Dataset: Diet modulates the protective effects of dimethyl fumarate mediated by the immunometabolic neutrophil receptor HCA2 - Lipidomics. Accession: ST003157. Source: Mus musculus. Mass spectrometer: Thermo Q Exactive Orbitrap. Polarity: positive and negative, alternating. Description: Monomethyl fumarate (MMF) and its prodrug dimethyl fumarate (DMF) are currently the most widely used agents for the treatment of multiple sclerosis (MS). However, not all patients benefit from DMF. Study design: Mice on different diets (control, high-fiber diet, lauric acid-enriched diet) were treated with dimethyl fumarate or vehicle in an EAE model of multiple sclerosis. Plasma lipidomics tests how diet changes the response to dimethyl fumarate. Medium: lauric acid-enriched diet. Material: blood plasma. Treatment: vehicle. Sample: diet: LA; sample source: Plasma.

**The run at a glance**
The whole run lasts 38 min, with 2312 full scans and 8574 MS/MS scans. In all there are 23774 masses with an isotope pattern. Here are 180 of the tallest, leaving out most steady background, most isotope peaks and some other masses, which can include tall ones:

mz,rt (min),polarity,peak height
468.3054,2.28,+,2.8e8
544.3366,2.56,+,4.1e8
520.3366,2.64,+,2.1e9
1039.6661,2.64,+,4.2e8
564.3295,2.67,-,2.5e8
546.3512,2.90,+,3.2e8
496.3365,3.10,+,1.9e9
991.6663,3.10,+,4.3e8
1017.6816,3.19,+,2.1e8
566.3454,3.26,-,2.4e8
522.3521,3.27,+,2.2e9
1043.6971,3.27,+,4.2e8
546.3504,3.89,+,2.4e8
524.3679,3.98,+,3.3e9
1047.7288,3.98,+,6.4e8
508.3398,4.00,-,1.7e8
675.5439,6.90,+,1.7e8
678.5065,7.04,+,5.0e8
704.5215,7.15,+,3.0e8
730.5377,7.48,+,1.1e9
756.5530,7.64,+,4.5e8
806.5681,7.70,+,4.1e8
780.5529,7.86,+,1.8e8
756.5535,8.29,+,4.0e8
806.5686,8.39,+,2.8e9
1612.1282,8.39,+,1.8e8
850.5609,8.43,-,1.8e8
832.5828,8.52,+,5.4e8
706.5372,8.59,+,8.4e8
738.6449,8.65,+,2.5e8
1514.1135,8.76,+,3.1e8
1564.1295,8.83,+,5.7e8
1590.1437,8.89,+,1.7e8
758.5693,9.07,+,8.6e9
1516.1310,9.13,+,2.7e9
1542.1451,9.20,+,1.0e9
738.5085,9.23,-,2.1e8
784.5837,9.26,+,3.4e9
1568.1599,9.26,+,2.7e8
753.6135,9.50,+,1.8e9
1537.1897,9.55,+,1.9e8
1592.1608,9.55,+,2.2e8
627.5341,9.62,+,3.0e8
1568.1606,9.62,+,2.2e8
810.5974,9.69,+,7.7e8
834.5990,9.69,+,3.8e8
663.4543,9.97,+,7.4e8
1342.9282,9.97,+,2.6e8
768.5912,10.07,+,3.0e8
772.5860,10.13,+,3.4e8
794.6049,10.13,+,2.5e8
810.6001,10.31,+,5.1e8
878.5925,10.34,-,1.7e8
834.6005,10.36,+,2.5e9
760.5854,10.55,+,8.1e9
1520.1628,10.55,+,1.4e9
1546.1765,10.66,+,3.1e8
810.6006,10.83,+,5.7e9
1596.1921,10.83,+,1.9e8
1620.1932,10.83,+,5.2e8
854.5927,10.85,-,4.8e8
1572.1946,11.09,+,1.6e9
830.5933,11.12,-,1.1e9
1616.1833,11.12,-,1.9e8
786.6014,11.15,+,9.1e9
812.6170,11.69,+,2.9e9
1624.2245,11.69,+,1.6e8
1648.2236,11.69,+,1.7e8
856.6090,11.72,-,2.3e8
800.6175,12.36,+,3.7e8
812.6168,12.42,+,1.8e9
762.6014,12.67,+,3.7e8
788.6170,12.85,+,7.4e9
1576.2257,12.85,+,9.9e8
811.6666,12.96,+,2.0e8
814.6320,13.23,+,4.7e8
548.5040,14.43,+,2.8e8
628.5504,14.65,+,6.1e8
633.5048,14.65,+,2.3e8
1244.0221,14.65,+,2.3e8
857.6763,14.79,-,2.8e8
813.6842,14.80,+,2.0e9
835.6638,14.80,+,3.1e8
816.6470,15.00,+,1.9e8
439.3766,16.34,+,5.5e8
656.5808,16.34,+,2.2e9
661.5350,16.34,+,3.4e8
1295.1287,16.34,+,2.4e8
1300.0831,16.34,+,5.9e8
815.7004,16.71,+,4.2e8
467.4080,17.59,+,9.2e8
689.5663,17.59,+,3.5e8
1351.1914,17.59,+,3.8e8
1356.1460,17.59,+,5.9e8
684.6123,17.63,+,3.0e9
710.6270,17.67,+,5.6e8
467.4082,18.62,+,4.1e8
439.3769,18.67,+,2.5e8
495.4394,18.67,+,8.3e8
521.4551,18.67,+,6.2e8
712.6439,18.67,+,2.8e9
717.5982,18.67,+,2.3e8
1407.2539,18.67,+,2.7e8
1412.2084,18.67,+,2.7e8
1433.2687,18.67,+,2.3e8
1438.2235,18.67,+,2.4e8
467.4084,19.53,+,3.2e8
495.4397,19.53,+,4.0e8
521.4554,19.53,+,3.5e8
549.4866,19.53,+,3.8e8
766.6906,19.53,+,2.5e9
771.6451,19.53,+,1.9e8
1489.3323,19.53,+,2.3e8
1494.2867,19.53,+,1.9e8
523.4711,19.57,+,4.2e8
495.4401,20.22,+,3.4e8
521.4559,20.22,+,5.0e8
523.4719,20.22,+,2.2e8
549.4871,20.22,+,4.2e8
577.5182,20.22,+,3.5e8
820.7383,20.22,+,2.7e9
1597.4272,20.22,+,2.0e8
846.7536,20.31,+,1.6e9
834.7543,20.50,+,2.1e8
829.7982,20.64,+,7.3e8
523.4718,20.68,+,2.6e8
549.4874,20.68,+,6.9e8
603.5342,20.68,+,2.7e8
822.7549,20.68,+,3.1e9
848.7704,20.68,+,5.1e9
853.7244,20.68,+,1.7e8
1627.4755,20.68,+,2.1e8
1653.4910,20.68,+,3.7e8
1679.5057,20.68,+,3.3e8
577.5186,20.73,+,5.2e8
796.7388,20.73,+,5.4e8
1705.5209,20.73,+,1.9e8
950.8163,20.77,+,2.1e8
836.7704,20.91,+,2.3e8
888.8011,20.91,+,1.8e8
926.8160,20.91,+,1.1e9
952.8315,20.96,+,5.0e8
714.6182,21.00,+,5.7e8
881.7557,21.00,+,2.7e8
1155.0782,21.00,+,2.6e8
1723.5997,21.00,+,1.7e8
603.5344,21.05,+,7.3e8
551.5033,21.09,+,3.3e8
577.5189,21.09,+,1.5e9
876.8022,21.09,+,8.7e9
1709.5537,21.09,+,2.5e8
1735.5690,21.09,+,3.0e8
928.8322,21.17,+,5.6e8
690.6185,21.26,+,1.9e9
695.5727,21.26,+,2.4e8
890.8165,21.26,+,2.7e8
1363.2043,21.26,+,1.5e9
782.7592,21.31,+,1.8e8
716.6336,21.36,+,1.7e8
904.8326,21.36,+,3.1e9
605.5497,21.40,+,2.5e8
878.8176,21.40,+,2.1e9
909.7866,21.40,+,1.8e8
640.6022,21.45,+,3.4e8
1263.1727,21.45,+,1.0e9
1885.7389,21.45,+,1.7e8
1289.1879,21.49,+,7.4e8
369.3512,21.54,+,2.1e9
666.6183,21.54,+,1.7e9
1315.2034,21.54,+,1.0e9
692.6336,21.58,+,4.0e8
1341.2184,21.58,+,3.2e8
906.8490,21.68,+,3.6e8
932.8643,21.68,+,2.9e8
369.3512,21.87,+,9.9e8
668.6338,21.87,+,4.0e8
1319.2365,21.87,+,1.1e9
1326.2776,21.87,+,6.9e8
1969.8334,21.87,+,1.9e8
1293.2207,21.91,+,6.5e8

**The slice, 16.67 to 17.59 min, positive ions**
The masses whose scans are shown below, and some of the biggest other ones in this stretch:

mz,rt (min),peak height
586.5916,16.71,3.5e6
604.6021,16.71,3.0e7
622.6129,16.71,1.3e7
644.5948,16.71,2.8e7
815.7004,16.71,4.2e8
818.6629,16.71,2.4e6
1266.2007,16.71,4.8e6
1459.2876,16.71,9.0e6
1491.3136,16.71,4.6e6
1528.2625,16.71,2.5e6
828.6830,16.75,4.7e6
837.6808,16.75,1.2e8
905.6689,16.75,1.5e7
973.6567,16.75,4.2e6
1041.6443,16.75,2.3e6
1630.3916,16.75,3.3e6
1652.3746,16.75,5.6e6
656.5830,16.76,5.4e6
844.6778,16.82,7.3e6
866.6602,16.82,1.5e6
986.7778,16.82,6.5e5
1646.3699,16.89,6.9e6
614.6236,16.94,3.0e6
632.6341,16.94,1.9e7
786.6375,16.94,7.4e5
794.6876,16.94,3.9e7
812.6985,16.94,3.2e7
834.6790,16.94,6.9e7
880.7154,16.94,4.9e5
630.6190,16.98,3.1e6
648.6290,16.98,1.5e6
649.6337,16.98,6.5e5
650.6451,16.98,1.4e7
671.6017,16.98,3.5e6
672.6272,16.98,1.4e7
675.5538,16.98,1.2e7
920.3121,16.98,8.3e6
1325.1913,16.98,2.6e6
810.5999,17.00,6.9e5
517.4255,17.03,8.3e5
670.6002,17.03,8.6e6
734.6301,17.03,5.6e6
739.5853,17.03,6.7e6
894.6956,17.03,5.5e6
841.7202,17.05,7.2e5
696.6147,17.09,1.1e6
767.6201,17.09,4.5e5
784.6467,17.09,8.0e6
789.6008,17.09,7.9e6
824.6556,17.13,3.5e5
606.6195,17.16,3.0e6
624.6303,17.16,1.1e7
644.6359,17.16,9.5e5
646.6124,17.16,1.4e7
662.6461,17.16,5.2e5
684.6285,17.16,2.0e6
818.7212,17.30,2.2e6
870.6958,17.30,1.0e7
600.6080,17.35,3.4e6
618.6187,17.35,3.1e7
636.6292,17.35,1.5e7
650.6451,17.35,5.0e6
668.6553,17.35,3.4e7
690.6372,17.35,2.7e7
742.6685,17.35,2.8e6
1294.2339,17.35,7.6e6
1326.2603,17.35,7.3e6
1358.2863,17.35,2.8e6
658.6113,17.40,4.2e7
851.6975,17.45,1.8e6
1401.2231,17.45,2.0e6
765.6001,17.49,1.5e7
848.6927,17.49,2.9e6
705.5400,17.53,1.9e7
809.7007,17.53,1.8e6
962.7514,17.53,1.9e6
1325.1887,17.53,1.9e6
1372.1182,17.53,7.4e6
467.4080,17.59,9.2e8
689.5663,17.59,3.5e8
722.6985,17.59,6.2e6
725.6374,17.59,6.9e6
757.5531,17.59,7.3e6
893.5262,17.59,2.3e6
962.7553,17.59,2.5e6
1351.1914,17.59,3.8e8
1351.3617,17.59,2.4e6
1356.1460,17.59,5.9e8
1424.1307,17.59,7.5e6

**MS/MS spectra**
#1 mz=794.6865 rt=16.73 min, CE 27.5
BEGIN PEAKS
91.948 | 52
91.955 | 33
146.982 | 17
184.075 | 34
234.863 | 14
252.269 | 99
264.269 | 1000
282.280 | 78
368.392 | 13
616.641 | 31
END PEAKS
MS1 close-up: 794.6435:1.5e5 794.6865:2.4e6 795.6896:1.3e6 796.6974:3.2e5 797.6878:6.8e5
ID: Likely formula C48H93NO8 ([M+H-H2O]+, ion C48H92NO7+). Likely class: Sphingolipids.
Fragment ions: m/z 282.280 C18H36NO+; m/z 264.269 C18H34N+; m/z 252.269 C17H34N+

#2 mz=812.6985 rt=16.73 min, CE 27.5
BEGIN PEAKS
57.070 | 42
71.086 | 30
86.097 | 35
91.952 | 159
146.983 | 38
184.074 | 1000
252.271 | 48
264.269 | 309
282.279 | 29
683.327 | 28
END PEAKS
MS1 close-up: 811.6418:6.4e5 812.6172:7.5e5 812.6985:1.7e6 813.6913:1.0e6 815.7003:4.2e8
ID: [M+H]+ of HexCer 18:1;O2/24:0, C48H93NO8 (rule-based lipid annotation). Double-bond positions are not determined.
Fragment ions: m/z 264.269 C18H34N+; m/z 252.271 C17H34N+; m/z 57.070 C4H9+

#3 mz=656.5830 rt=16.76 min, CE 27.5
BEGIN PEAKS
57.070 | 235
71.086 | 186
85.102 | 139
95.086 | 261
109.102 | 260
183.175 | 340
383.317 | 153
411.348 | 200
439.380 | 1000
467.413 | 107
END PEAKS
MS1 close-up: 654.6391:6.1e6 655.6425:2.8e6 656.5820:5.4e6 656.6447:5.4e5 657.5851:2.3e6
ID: Level 3: TG 36:0 | C39H74O6 | [M+NH4]+.
Fragment ions: m/z 467.413 C29H55O4+ (C10H23NO2 lost); m/z 439.380 C27H51O4+; m/z 411.348 C25H47O4+; m/z 383.317 C23H43O4+; m/z 183.175 C12H23O+; m/z 109.102 C8H13+; m/z 95.086 C7H11+; m/z 85.102 C6H13+; m/z 71.086 C5H11+; m/z 57.070 C4H9+

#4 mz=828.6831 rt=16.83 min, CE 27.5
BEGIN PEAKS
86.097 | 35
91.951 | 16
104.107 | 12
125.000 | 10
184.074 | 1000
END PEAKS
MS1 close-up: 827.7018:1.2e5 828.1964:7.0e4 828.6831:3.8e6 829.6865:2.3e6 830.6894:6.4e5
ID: Lipid: PC O-40:2 (C48H94NO7P, [M+H]+).
Fragment ions: m/z 184.074 C5H15NO4P+

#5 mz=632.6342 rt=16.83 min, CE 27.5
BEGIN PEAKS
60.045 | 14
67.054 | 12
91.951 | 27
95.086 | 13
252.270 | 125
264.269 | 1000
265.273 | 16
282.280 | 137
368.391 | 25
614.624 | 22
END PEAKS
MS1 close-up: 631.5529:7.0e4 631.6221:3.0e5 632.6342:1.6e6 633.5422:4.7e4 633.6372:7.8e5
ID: [M+H-H2O]+ of Cer 18:1;O2/24:0, C42H83NO3 (rule-based lipid annotation).
Fragment ions: m/z 282.280 C18H36NO+; m/z 264.269 C18H34N+; m/z 252.270 C17H34N+

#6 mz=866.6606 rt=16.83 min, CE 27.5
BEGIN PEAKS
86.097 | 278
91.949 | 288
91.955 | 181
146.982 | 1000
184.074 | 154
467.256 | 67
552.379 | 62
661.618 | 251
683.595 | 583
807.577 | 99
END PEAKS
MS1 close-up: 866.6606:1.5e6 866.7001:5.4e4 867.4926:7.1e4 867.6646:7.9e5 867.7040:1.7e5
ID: Probably PC 40:1, C48H94NO8P, as [M+Na]+. A better scan would help confirm this.
Fragment ions: m/z 552.379 C29H56NNaO5P+; m/z 146.982 C2H5NaO4P+; m/z 86.097 C5H12N+

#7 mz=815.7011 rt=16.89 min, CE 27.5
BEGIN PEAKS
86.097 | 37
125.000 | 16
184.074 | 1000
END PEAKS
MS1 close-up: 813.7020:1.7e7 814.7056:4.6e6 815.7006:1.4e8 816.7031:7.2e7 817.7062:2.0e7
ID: [M+H]+ of SM 42:1;O2, C47H95N2O6P.
Fragment ions: m/z 184.074 C5H15NO4P+

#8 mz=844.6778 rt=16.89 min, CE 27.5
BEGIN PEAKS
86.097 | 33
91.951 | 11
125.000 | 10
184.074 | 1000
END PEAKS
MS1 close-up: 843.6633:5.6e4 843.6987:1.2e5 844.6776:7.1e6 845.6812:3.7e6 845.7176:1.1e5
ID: Appears at about the same time as scan 6, and together they fit one molecule, C48H94NO8P, as [M+Na]+ there and [M+H]+ here. So this ion is probably C48H95NO8P+.
Fragment ions: m/z 184.074 C5H15NO4P+

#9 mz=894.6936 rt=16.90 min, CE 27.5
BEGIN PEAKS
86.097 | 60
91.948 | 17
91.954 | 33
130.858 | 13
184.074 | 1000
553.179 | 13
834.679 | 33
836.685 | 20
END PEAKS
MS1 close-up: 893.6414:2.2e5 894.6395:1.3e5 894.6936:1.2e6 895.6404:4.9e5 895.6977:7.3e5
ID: Fragments are those of a phosphatidylcholine. Mass fits PC 44:4, C52H96NO8P, as [M+H]+. Sum composition; the individual chains are not resolved.
Fragment ions: m/z 184.074 C5H15NO4P+; m/z 86.097 C5H12N+

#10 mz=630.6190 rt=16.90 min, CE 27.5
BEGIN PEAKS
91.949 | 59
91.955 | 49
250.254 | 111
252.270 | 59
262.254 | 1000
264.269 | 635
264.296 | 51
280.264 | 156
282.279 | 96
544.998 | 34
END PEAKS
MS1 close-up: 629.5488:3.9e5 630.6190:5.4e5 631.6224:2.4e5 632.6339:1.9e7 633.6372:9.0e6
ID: Cer 42:2;O2, C42H81NO3, [M+H-H2O]+; ceramide by its class-specific fragments. Sum composition; the individual chains are not resolved.
Fragment ions: m/z 282.279 C18H36NO+; m/z 280.264 C18H34NO+; m/z 264.269 C18H34N+; m/z 262.254 C18H32N+; m/z 252.270 C17H34N+; m/z 250.254 C17H32N+

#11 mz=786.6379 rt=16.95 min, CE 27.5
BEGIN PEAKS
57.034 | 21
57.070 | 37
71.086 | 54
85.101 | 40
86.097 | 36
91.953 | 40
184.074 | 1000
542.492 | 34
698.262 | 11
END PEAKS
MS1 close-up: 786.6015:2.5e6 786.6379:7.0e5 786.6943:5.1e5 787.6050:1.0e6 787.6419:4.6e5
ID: [M+H]+ of PE O-40:2, C45H88NO7P.
Fragment ions: m/z 184.074 C5H15NO4P+; m/z 71.086 C5H11+

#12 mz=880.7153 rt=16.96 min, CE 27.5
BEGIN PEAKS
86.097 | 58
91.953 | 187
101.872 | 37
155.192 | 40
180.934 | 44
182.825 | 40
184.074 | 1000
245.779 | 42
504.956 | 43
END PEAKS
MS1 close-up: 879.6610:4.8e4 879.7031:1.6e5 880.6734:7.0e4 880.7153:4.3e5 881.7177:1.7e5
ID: Level 3: PC O-44:4 | C52H98NO7P | [M+H]+. Sum composition; the individual chains are not resolved.
Fragment ions: m/z 184.074 C5H15NO4P+; m/z 86.097 C5H12N+

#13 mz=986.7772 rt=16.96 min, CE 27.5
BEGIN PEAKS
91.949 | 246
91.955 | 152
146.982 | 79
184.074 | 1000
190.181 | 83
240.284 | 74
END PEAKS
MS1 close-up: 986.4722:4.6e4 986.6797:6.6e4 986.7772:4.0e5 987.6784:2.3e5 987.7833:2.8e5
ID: Ion formula probably C56H109NO10P+.
Fragment ions: m/z 190.181 C10H24NO2+; m/z 184.074 C5H15NO4P+

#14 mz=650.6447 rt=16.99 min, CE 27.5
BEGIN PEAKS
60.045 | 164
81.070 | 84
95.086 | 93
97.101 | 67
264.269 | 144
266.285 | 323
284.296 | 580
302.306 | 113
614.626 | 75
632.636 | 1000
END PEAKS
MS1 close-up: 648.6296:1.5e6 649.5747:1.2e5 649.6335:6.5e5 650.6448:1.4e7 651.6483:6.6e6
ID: Appears at about the same time as scan 5, and the two masses fit one molecule, C42H83NO3, as [M+H-H2O]+ there and [M+H]+ here. The ion is then C42H84NO3+.
Fragment ions: m/z 632.636 C42H82NO2+ (H2O lost); m/z 614.626 C42H80NO+ (2 H2O lost); m/z 302.306 C18H40NO2+; m/z 284.296 C18H38NO+; m/z 266.285 C18H36N+; m/z 264.269 C18H34N+; m/z 97.101 C7H13+; m/z 95.086 C7H11+; m/z 81.070 C6H9+; m/z 60.045 C2H6NO+

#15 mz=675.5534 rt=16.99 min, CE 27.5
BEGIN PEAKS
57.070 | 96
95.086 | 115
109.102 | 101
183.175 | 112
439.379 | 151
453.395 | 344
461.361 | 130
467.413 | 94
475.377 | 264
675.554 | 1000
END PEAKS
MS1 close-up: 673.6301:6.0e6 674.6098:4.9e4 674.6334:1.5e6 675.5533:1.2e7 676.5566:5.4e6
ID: Ion formula probably C40H76NaO6+.
Fragment ions: m/z 675.554 C40H76NaO6+ precursor; m/z 475.377 C28H52NaO4+; m/z 461.361 C27H50NaO4+; m/z 183.175 C12H23O+; m/z 109.102 C8H13+; m/z 95.086 C7H11+; m/z 57.070 C4H9+

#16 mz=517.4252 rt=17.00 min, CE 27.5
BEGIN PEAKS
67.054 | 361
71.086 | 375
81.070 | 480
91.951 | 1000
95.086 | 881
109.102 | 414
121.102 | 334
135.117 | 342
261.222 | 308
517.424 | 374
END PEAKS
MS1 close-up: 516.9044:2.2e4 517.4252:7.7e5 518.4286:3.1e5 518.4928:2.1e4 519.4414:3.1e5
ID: Fragments with one fitting formula: 135.117 C10H15+, 121.102 C9H13+, 109.102 C8H13+, 95.086 C7H11+, 81.070 C6H9+, 71.086 C5H11+, 67.054 C5H7+.

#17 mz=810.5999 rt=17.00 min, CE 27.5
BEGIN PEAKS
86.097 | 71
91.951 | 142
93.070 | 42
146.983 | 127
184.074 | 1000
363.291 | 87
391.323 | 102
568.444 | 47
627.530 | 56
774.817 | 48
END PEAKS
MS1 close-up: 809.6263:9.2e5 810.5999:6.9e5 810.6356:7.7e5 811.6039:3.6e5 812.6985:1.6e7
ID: Likely formula C46H84NO8P ([M+H]+, ion C46H85NO8P+).
Fragment ions: m/z 391.323 C25H43O3+; m/z 363.291 C23H39O3+; m/z 184.074 C5H15NO4P+; m/z 93.070 C7H9+; m/z 86.097 C5H12N+

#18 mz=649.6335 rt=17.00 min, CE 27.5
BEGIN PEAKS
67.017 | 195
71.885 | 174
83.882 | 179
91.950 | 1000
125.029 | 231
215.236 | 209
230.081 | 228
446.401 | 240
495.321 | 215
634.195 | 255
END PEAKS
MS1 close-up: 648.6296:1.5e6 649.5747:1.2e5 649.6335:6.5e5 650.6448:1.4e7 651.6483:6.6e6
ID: Ion formula probably C42H82NO3+. The selected precursor is its M+1 isotope peak.

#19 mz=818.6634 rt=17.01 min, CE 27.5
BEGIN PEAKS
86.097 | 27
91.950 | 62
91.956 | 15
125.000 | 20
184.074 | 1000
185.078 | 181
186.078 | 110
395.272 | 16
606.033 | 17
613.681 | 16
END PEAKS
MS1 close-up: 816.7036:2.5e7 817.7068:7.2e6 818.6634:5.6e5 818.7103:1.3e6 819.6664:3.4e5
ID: Likely formula C46H92NO8P ([M+H]+, ion C46H93NO8P+).
Fragment ions: m/z 184.074 C5H15NO4P+

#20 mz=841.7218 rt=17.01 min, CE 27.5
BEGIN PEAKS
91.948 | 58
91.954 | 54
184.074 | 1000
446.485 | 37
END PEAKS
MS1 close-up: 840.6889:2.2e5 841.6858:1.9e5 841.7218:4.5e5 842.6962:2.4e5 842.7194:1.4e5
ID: Likely formula C49H97N2O6P ([M+H]+, ion C49H98N2O6P+).
Fragment ions: m/z 184.074 C5H15NO4P+

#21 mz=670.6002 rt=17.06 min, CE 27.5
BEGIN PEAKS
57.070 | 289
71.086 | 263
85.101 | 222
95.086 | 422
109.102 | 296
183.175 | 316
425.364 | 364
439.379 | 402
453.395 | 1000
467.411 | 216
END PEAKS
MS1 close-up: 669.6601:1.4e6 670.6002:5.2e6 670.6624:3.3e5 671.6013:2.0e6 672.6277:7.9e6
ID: Level 3: TG 37:0 | C40H76O6 | [M+NH4]+. Sum composition; the individual chains are not resolved.
Fragment ions: m/z 467.411 C29H55O4+; m/z 453.395 C28H53O4+; m/z 439.379 C27H51O4+; m/z 425.364 C26H49O4+; m/z 183.175 C12H23O+; m/z 109.102 C8H13+; m/z 95.086 C7H11+; m/z 85.101 C6H13+; m/z 71.086 C5H11+; m/z 57.070 C4H9+

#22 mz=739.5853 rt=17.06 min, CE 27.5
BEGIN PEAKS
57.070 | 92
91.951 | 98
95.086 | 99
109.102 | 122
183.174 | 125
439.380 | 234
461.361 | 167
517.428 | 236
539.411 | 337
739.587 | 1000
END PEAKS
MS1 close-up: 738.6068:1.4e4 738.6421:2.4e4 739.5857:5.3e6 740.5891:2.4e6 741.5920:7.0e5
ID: Likely formula C45H80O6 ([M+Na]+, ion C45H80NaO6+).
Fragment ions: m/z 739.587 C45H80NaO6+ precursor; m/z 539.411 C33H56NaO4+; m/z 183.174 C12H23O+; m/z 109.102 C8H13+; m/z 95.086 C7H11+; m/z 57.070 C4H9+

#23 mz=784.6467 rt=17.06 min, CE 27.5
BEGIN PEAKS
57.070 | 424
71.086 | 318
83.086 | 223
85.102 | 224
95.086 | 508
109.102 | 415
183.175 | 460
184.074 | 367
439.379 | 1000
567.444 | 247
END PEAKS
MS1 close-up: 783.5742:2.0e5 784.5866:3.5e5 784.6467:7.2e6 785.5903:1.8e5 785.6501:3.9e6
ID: [M+NH4]+ of TG 46:6, C49H82O6 (rule-based lipid annotation). Sum composition; the individual chains are not resolved.
Fragment ions: m/z 567.444 C37H59O4+; m/z 439.379 C27H51O4+; m/z 183.175 C12H23O+; m/z 109.102 C8H13+; m/z 95.086 C7H11+; m/z 85.102 C6H13+; m/z 83.086 C6H11+; m/z 71.086 C5H11+; m/z 57.070 C4H9+

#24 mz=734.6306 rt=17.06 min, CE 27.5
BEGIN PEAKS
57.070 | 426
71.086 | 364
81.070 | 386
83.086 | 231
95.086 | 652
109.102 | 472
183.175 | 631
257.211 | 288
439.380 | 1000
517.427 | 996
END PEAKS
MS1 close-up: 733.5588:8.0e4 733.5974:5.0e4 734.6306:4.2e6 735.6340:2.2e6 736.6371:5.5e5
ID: Comes out with scan 22, and together they fit one molecule, C45H80O6, as [M+Na]+ there and [M+NH4]+ here. triacylglycerol; TG 42:3; C45H80O6; [M+NH4]+.
Fragment ions: m/z 517.427 C33H57O4+; m/z 439.380 C27H51O4+; m/z 257.211 C15H29O3+; m/z 183.175 C12H23O+; m/z 109.102 C8H13+; m/z 95.086 C7H11+; m/z 83.086 C6H11+; m/z 81.070 C6H9+; m/z 71.086 C5H11+; m/z 57.070 C4H9+

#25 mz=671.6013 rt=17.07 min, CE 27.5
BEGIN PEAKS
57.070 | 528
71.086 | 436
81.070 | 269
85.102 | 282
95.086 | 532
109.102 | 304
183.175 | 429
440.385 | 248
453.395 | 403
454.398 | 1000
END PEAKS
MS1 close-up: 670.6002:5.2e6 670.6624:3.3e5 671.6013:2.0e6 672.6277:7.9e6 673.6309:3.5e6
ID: Ion formula probably C40H80NO6+. The selected precursor is its M+1 isotope peak.

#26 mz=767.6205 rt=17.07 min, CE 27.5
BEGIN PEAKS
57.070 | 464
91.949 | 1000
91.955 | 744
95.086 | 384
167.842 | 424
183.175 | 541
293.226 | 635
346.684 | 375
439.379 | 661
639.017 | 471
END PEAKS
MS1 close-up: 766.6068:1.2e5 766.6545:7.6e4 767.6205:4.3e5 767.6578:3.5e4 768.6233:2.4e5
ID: Ion formula probably C49H83O6+. This ion alone may not settle the call. Much of the strong signal is not assigned to this ion.

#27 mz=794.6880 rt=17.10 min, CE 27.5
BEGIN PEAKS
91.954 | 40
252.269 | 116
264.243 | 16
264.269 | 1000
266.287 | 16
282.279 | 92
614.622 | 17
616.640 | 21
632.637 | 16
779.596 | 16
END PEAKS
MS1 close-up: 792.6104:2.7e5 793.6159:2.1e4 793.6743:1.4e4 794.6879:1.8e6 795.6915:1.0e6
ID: Likely formula C48H93NO8 ([M+H-H2O]+, ion C48H92NO7+).
Fragment ions: m/z 282.279 C18H36NO+; m/z 264.269 C18H34N+; m/z 252.269 C17H34N+

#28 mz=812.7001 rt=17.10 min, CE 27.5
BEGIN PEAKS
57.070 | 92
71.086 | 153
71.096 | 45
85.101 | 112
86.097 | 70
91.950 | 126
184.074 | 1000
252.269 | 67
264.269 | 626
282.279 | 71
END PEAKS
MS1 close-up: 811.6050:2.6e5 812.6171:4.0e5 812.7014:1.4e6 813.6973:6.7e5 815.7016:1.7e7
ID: Lipid: HexCer 18:1;O2/24:0 (C48H93NO8, [M+H]+).
Fragment ions: m/z 282.279 C18H36NO+; m/z 264.269 C18H34N+; m/z 252.269 C17H34N+; m/z 85.101 C6H13+; m/z 71.086 C5H11+; m/z 57.070 C4H9+

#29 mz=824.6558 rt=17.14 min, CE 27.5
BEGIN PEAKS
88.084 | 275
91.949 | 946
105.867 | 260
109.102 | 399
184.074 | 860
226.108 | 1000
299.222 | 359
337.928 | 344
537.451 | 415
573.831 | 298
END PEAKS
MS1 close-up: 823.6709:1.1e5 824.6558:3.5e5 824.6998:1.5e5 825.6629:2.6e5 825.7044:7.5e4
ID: Level 3: PC O-40:4 | C48H90NO7P | [M+H]+.
Fragment ions: m/z 299.222 C17H31O4+; m/z 226.108 C11H16NO4+; m/z 184.074 C5H15NO4P+; m/z 109.102 C8H13+

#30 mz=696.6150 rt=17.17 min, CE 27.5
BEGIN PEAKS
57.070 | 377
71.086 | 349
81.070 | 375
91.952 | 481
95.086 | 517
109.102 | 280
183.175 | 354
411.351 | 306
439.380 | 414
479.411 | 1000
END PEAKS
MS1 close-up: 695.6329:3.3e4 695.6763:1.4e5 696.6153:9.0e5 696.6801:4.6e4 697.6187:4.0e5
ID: triacylglycerol; TG 39:1; C42H78O6; [M+NH4]+. Sum composition; the individual chains are not resolved.
Fragment ions: m/z 479.411 C30H55O4+; m/z 439.380 C27H51O4+; m/z 411.351 C25H47O4+; m/z 183.175 C12H23O+; m/z 109.102 C8H13+; m/z 95.086 C7H11+; m/z 81.070 C6H9+; m/z 71.086 C5H11+; m/z 57.070 C4H9+

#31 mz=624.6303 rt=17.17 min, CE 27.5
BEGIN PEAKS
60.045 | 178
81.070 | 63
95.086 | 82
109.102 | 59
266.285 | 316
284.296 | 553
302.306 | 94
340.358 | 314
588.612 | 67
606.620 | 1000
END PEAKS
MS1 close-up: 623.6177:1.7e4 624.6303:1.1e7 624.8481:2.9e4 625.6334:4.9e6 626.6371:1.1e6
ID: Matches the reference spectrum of Cer 40:0;O2: C40H81NO3, ion [M+H]+.
Fragment ions: m/z 606.620 C40H80NO2+ (H2O lost); m/z 588.612 C40H78NO+ (2 H2O lost); m/z 340.358 C22H46NO+; m/z 302.306 C18H40NO2+; m/z 284.296 C18H38NO+; m/z 266.285 C18H36N+; m/z 109.102 C8H13+; m/z 95.086 C7H11+

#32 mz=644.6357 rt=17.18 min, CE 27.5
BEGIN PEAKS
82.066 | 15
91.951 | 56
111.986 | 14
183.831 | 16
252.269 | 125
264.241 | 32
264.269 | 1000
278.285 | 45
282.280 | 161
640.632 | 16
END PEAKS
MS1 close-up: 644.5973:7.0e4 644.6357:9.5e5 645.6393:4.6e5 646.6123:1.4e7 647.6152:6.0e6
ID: Fragments are those of a ceramide. Mass fits Cer 18:1;O2/25:1, C43H83NO3, as [M+H-H2O]+.
Fragment ions: m/z 282.280 C18H36NO+; m/z 278.285 C19H36N+; m/z 264.269 C18H34N+; m/z 252.269 C17H34N+

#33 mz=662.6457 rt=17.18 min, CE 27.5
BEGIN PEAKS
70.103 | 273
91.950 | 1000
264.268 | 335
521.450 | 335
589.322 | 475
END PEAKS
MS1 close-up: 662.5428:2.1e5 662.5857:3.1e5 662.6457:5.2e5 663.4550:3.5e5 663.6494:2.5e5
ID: Ion formula probably C43H84NO3+. Much of the strong signal is not assigned to this ion. The spectrum may be mixed.

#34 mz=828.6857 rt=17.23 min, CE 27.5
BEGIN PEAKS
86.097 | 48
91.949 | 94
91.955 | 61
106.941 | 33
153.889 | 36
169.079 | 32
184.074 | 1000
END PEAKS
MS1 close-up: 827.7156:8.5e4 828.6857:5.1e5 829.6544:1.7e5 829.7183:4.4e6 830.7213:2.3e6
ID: Level 3: PC O-40:2 | C48H94NO7P | [M+H]+. Sum composition; the individual chains are not resolved.
Fragment ions: m/z 184.074 C5H15NO4P+; m/z 86.097 C5H12N+

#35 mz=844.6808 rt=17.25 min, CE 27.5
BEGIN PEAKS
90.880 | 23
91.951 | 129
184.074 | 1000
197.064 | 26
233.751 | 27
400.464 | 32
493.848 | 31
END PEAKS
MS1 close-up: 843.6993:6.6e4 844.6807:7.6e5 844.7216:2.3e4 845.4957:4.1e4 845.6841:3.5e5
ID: This mass peaks at the same time as that of scan 6, and together they fit one molecule, C48H94NO8P, as [M+Na]+ there and [M+H]+ here. Level 3: PC 40:1 | C48H94NO8P | [M+H]+. Only the total of carbons and double bonds is known.
Fragment ions: m/z 184.074 C5H15NO4P+

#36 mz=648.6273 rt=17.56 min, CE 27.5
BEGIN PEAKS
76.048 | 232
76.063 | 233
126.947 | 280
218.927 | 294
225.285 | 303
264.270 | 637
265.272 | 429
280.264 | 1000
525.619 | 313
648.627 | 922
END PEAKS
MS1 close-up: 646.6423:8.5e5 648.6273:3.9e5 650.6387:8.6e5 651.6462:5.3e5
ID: Ion formula probably C42H82NO3+.

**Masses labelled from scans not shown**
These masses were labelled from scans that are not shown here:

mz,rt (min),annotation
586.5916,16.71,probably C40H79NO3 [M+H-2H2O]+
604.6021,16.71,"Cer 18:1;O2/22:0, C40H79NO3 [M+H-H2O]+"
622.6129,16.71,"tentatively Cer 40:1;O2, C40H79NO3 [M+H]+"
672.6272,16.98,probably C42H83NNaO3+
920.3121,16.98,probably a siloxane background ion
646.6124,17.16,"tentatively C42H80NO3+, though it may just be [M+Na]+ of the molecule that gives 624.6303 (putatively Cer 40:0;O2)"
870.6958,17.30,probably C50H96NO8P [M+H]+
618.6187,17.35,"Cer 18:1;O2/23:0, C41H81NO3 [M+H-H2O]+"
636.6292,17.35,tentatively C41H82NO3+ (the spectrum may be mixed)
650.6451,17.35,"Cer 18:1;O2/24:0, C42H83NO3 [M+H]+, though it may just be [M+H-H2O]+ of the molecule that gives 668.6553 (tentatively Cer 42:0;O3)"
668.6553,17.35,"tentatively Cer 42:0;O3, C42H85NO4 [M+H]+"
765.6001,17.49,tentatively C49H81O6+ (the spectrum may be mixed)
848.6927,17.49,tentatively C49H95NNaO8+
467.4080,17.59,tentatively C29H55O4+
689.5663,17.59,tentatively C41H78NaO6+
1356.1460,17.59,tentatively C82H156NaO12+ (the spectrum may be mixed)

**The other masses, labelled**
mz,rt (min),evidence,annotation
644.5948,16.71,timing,probably [M+Na]+ of the molecule that gives 622.6129 (tentatively Cer 40:1;O2)
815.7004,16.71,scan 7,"SM 42:1;O2, C47H95N2O6P [M+H]+"
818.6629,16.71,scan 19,probably C46H92NO8P [M+H]+
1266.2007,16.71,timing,probably [2M+Na]+ of the molecule that gives 604.6021 (Cer 18:1;O2/22:0)
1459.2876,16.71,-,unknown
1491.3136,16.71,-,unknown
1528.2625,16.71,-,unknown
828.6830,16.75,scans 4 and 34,"PC O-40:2, C48H94NO7P [M+H]+"
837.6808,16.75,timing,probably [M+Na]+ of the molecule that gives 815.7004 (SM 42:1;O2)
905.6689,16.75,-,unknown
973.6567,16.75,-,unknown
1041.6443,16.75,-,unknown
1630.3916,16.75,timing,probably [2M+H]+ of the molecule that gives 815.7004 (SM 42:1;O2)
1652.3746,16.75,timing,probably [2M+Na]+ of the molecule that gives 815.7004 (SM 42:1;O2)
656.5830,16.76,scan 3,"TG 36:0, C39H74O6 [M+NH4]+"
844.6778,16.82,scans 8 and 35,"PC 40:1, C48H94NO8P [M+H]+"
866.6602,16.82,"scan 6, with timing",probably [M+Na]+ of the molecule that gives 844.6778 (PC 40:1)
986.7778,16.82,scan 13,tentatively C56H109NO10P+
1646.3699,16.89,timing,probably [2M+Na]+ of the molecule that gives 812.6985 (HexCer 18:1;O2/24:0)
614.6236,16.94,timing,probably [M+H-2H2O]+ of the molecule that gives 632.6341 (Cer 18:1;O2/24:0)
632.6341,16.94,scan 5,"Cer 18:1;O2/24:0, C42H83NO3 [M+H-H2O]+"
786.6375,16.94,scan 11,"PE O-40:2, C45H88NO7P [M+H]+"
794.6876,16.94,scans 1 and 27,probably C48H93NO8 [M+H-H2O]+
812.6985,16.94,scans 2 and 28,"HexCer 18:1;O2/24:0, C48H93NO8 [M+H]+"
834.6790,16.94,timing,probably [M+Na]+ of the molecule that gives 812.6985 (HexCer 18:1;O2/24:0)
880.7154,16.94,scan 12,"PC O-44:4, C52H98NO7P [M+H]+"
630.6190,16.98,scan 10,"Cer 42:2;O2, C42H81NO3 [M+H-H2O]+"
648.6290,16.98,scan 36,tentatively C42H82NO3+
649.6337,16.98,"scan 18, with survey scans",probably an isotope peak of 648.6290
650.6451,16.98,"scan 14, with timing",probably [M+H]+ of the molecule that gives 632.6341 (Cer 18:1;O2/24:0)
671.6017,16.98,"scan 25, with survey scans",probably an isotope peak of 670.6002
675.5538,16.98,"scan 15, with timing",probably [M+Na]+ of the molecule that gives 670.6002 (TG 37:0)
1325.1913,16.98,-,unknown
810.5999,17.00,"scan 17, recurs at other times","probably C46H84NO8P [M+H]+ (perhaps background, or a peak's tail)"
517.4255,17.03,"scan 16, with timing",probably an in-source fragment of the molecule that gives 734.6301 (TG 42:3)
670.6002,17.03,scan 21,"TG 37:0, C40H76O6 [M+NH4]+"
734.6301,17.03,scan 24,"TG 42:3, C45H80O6 [M+NH4]+"
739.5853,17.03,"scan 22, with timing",probably [M+Na]+ of the molecule that gives 734.6301 (TG 42:3)
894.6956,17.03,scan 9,"PC 44:4, C52H96NO8P [M+H]+"
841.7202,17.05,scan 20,probably C49H97N2O6P [M+H]+
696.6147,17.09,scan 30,"TG 39:1, C42H78O6 [M+NH4]+"
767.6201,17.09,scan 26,tentatively C49H83O6+ (the spectrum may be mixed)
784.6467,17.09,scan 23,"TG 46:6, C49H82O6 [M+NH4]+"
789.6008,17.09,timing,probably [M+Na]+ of the molecule that gives 784.6467 (TG 46:6)
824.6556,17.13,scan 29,"PC O-40:4, C48H90NO7P [M+H]+"
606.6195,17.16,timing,probably [M+H-H2O]+ of the molecule that gives 624.6303 (putatively Cer 40:0;O2)
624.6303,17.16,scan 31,"putatively Cer 40:0;O2, C40H81NO3 [M+H]+"
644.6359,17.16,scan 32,"Cer 18:1;O2/25:1, C43H83NO3 [M+H-H2O]+"
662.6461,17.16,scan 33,tentatively C43H84NO3+ (the spectrum may be mixed)
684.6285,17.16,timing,probably [M+Na]+ of the molecule that gives 644.6359 (Cer 18:1;O2/25:1)
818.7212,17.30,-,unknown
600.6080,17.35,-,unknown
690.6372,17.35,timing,probably [M+Na]+ of the molecule that gives 668.6553 (tentatively Cer 42:0;O3)
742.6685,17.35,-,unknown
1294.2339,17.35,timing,probably [2M+Na]+ of the molecule that gives 618.6187 (Cer 18:1;O2/23:0)
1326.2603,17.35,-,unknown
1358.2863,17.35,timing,probably [2M+Na]+ of the molecule that gives 668.6553 (tentatively Cer 42:0;O3)
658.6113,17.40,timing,probably [M+Na]+ of the molecule that gives 636.6292 (tentatively C41H81NO3)
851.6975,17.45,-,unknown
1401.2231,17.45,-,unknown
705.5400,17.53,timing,probably [M+K]+ of the molecule that gives 689.5663 (tentatively C41H78O6)
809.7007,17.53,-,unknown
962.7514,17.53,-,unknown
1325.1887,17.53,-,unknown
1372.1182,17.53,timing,probably [M+K]+ of the molecule that gives 1356.1460 (tentatively C82H156O12)
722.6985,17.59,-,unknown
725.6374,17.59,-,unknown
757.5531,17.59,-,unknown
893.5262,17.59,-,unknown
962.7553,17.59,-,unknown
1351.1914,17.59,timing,probably [M+NH4]+ of the molecule that gives 1356.1460 (tentatively C82H156O12)
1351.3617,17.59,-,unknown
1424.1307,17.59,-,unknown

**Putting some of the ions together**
- At 16.71 min, 4 masses probably come from one molecule, SM 42:1;O2 (C47H95N2O6P): 815.7004 [M+H]+, 837.6808 [M+Na]+, 1630.3916 [2M+H]+ and 1652.3746 [2M+Na]+.
- At 16.71 min, 2 masses probably come from one molecule, Cer 18:1;O2/22:0 (C40H79NO3): 604.6021 [M+H-H2O]+ and 1266.2007 [2M+Na]+.
- At 16.71 min, 2 masses probably come from one molecule, tentatively Cer 40:1;O2 (C40H79NO3): 622.6129 [M+H]+ and 644.5948 [M+Na]+.
- At 16.82 min, 2 masses probably come from one molecule, PC 40:1 (C48H94NO8P): 844.6778 [M+H]+ and 866.6602 [M+Na]+.
- At 16.94 min, 3 masses probably come from one molecule, HexCer 18:1;O2/24:0 (C48H93NO8): 812.6985 [M+H]+, 834.6790 [M+Na]+ and 1646.3699 [2M+Na]+.
- At 16.94 min, 3 masses probably come from one molecule, Cer 18:1;O2/24:0 (C42H83NO3): 632.6341 [M+H-H2O]+, 650.6451 [M+H]+ and 614.6236 [M+H-2H2O]+.
- At 17.03 min, 2 masses probably come from one molecule, TG 37:0 (C40H76O6): 670.6002 [M+NH4]+ and 675.5538 [M+Na]+.
- At 17.03 min, 3 masses probably come from one molecule, TG 42:3 (C45H80O6): 734.6301 [M+NH4]+, 739.5853 [M+Na]+ and 517.4255 fragment.
- At 17.09 min, 2 masses probably come from one molecule, TG 46:6 (C49H82O6): 784.6467 [M+NH4]+ and 789.6008 [M+Na]+.
- At 17.16 min, 2 masses probably come from one molecule, putatively Cer 40:0;O2 (C40H81NO3): 624.6303 [M+H]+ and 606.6195 [M+H-H2O]+.
- At 17.16 min, 2 masses probably come from one molecule, Cer 18:1;O2/25:1 (C43H83NO3): 644.6359 [M+H-H2O]+ and 684.6285 [M+Na]+.
- At 17.35 min, 2 masses probably come from one molecule, Cer 18:1;O2/23:0 (C41H81NO3): 618.6187 [M+H-H2O]+ and 1294.2339 [2M+Na]+.
- At 17.35 min, 3 masses probably come from one molecule, tentatively Cer 42:0;O3 (C42H85NO4): 668.6553 [M+H]+, 690.6372 [M+Na]+ and 1358.2863 [2M+Na]+.
- At 17.35 min, 2 masses probably come from one molecule, C41H81NO3: 636.6292 [M+H]+ and 658.6113 [M+Na]+.
- At 17.59 min, 3 masses probably come from one molecule, C82H156O12: 1356.1460 [M+Na]+, 1351.1914 [M+NH4]+ and 1372.1182 [M+K]+.
- At 17.59 min, 2 masses probably come from one molecule, C41H78O6: 689.5663 [M+Na]+ and 705.5400 [M+K]+.